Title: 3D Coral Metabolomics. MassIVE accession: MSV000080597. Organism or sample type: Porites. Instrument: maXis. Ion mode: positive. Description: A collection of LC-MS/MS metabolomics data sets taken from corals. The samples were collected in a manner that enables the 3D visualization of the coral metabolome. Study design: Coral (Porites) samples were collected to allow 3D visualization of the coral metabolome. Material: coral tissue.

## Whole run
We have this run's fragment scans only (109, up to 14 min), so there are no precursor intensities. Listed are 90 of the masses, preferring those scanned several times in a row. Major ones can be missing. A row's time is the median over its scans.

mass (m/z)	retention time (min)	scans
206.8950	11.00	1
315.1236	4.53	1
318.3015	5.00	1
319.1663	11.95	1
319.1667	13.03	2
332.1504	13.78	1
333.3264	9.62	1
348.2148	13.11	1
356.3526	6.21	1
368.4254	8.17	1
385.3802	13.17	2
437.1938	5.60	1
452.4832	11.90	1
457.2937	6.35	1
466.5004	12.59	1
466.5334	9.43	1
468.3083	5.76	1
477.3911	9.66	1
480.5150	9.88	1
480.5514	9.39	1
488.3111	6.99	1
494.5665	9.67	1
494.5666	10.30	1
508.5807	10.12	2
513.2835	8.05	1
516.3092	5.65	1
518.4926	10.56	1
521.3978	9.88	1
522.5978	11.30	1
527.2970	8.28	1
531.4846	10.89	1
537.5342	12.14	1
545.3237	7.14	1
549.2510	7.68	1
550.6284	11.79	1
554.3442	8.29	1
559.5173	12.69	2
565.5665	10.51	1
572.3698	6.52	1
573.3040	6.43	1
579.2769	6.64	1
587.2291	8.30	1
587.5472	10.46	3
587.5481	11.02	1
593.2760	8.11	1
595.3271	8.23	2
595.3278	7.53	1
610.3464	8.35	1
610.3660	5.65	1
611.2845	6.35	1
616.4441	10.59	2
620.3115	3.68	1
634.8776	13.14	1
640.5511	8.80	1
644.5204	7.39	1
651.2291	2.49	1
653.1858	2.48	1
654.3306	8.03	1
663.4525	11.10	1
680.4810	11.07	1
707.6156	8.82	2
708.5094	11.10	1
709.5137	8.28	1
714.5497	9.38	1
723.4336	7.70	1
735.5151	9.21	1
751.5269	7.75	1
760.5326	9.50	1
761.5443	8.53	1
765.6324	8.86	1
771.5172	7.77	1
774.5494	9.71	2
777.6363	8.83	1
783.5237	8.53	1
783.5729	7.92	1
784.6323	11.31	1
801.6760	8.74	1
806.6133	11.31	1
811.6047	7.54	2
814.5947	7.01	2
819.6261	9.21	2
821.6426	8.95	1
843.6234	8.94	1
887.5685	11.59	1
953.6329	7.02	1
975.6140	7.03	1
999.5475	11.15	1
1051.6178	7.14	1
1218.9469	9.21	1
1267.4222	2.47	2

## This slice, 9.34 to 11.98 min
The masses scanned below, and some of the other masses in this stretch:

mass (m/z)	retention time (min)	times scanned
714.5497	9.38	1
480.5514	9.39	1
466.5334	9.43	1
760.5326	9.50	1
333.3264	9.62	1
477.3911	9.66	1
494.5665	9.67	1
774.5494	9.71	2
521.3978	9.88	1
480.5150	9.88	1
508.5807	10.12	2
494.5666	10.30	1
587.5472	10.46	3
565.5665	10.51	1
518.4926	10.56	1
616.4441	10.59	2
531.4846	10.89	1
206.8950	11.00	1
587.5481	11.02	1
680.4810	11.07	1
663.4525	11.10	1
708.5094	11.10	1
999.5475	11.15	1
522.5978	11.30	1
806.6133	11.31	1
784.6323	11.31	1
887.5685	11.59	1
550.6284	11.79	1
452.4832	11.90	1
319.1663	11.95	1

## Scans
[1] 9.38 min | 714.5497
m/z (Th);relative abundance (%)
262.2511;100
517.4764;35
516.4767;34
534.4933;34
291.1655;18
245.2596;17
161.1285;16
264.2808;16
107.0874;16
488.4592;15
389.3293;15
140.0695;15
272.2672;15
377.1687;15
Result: Likely formula C40H75NO9 ([M+H]+, ion C40H76NO9+).
Annotated peaks:
- 140.0695: C7H10NO2+
- 262.2511: C18H32N+
- 516.4767: C34H62NO2+ (loss of C6H14O7)
- 517.4764: C38H61+

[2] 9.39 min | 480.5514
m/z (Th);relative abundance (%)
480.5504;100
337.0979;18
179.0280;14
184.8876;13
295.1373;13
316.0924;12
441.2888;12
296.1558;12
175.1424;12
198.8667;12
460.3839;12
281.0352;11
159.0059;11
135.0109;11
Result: Best ion formula, uncertain: C33H70N+. This scan alone may not settle the call. Some main peaks are unassigned, so the spectrum may be mixed.

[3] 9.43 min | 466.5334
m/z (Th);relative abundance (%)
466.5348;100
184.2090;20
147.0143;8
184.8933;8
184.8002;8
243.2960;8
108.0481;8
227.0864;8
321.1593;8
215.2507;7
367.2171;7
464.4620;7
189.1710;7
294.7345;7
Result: Best ion formula, uncertain: C32H68N+. This scan alone may not settle the call.

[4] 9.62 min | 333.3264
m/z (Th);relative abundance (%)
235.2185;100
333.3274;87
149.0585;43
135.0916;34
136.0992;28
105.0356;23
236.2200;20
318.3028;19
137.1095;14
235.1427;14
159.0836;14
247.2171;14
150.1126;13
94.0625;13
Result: Best ion formula, uncertain: C22H41N2+.

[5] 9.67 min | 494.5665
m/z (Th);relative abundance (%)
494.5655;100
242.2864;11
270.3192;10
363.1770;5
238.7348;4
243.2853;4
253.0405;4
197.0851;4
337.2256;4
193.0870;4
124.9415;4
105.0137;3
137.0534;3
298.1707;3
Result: Best ion formula, uncertain: C34H72N+.

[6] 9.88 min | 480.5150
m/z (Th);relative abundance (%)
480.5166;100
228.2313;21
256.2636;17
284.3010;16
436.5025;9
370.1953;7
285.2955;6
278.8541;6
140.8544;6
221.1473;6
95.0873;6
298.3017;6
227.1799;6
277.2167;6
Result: Best ion formula, uncertain: C32H66NO+.

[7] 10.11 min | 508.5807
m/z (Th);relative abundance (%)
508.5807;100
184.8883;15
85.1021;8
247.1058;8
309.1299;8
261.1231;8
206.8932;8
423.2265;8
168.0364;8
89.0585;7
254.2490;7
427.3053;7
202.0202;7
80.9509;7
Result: Best ion formula, uncertain: C35H74N+.

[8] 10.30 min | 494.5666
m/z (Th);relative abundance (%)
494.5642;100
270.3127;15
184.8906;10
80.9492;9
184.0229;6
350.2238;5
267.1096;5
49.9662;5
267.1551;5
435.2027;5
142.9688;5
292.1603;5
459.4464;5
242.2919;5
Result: Best ion formula, uncertain: C34H72N+.

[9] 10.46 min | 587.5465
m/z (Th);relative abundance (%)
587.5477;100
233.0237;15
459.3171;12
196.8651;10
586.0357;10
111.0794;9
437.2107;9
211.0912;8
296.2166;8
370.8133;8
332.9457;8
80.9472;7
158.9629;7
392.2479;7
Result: Best ion formula, uncertain: C36H72N2NaO2+. This ion alone may not settle the call.

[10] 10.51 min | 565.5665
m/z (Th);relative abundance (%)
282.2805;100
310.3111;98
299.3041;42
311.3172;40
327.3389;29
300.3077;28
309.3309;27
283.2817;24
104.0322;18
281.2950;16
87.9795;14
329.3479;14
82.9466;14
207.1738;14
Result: Best ion formula, uncertain: C36H73N2O2+.

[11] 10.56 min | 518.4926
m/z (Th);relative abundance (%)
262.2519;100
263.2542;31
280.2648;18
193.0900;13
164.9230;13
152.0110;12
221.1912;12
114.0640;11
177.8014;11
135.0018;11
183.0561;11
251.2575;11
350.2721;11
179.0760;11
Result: Tentatively the lipid Cer 34:2;O2 (C34H65NO3, [M+H-H2O]+).

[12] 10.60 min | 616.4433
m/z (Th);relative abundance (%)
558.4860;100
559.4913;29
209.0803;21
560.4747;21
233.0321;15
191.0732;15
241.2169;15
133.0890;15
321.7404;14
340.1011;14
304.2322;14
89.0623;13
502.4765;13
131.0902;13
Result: Best ion formula, uncertain: C33H62NO9+. Some main peaks are unassigned, so the spectrum may be mixed.

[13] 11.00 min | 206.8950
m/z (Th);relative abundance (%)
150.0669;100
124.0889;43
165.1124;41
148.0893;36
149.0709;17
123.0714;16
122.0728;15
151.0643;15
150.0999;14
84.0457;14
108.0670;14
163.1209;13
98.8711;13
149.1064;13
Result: Best ion formula, uncertain: C5HBrKN2+. Some main peaks are unassigned, so the spectrum may be mixed.

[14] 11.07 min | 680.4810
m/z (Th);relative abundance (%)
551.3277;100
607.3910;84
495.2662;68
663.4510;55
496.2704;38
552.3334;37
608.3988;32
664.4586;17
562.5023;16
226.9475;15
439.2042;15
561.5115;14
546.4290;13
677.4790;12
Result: Likely Tris(2,4-di-tert-butylphenyl)phosphate, CC(C)(C)c1ccc(OP(=O)(Oc2ccc(C(C)(C)C)cc2C(C)(C)C)Oc2ccc(C(C)(C)C)cc2C(C)(C)C)c(C(C)(C)C)c1 (C42H63O4P, [M+NH4]+).
Annotated peaks:
- 439.2042: C26H32O4P+
- 495.2662: C30H40O4P+ (loss of C12H27N)
- 551.3277: C34H48O4P+ (loss of C8H19N)
- 562.5023: C39H64NO+ (loss of C3H3O3P)
- 607.3910: C38H56O4P+ (loss of C4H11N)
- 663.4510: C42H64O4P+ (loss of NH3)
Chance of each structure for C42H63O4P [M+NH4]+:
- Tris(2,4-di-tert-butylphenyl)phosphate, CC(C)(C)c1ccc(OP(=O)(Oc2ccc(C(C)(C)C)cc2C(C)(C)C)Oc2ccc(C(C)(C)C)cc2C(C)(C)C)c(C(C)(C)C)c1 (0.78)
- none of these (0.22)

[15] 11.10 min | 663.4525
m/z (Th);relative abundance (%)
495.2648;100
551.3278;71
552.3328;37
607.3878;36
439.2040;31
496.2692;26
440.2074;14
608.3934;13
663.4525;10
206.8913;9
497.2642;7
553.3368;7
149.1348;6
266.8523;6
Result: Comes out with scan 14, and the two masses fit one molecule, C42H63O4P, as [M+NH4]+ there and [M+H]+ here. C42H63O4P, [M+H]+: Tris(2,4-di-tert-butylphenyl)phosphate or an isomer (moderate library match). CC(C)(C)c1ccc(OP(=O)(Oc2ccc(C(C)(C)C)cc2C(C)(C)C)Oc2ccc(C(C)(C)C)cc2C(C)(C)C)c(C(C)(C)C)c1.
Annotated peaks:
- 439.2040: C26H32O4P+
- 495.2648: C30H40O4P+ (loss of C12H24)
- 551.3278: C34H48O4P+ (loss of C8H16)
- 607.3878: C38H56O4P+ (loss of C4H8)
- 663.4525: C42H64O4P+ precursor

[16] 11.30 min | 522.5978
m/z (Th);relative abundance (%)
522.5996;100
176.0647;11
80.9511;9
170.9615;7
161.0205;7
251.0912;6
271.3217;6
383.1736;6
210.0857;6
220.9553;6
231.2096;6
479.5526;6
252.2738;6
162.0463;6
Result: Best ion formula, uncertain: C36H76N+.

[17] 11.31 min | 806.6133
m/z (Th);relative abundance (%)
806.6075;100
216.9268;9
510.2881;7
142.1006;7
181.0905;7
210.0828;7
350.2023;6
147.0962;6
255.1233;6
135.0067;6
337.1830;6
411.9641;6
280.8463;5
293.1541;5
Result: Best ion formula, uncertain: C45H85NNaO9+. This ion alone may not settle the call.

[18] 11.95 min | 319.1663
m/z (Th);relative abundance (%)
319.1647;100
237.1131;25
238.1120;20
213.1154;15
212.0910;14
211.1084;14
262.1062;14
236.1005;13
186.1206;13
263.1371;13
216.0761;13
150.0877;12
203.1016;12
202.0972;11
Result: Ranked ion formulas (unconfirmed): C17H23N2O4+ 0.12.

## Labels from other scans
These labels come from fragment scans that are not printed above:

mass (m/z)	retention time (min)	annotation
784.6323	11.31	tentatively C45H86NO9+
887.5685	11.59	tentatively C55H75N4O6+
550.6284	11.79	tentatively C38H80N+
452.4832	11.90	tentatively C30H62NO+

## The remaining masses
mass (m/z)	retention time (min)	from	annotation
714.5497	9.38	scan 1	probably C40H75NO9 [M+H]+
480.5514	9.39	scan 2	tentatively C33H70N+ (the spectrum may be mixed)
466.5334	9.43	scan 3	tentatively C32H68N+
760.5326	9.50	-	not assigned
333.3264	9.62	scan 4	tentatively C22H41N2+
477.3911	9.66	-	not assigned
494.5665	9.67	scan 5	tentatively C34H72N+
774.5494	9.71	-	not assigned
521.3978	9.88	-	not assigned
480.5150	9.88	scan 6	tentatively C32H66NO+
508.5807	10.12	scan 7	tentatively C35H74N+
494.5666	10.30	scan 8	tentatively C34H72N+
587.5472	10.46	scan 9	tentatively C36H72N2NaO2+
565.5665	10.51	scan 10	tentatively C36H73N2O2+
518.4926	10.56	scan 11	tentatively Cer 34:2;O2, C34H65NO3 [M+H-H2O]+
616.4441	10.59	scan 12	tentatively C33H62NO9+ (the spectrum may be mixed)
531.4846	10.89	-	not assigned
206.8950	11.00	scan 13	tentatively C5HBrKN2+ (the spectrum may be mixed)
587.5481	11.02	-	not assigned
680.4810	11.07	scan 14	likely Tris(2,4-di-tert-butylphenyl)phosphate, C42H63O4P [M+NH4]+, usually a lab contaminant
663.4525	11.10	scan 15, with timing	probably [M+H]+ of the molecule that gives 680.4810 (likely Tris(2,4-di-tert-butylphenyl)phosphate), usually a lab contaminant
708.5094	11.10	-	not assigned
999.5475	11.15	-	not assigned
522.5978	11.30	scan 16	tentatively C36H76N+
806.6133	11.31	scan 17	tentatively C45H85NNaO9+
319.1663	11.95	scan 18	not assigned

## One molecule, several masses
- At 11.07 min, 2 masses probably come from one molecule, likely Tris(2,4-di-tert-butylphenyl)phosphate (C42H63O4P), usually a lab contaminant: 680.4810 [M+NH4]+ and 663.4525 [M+H]+.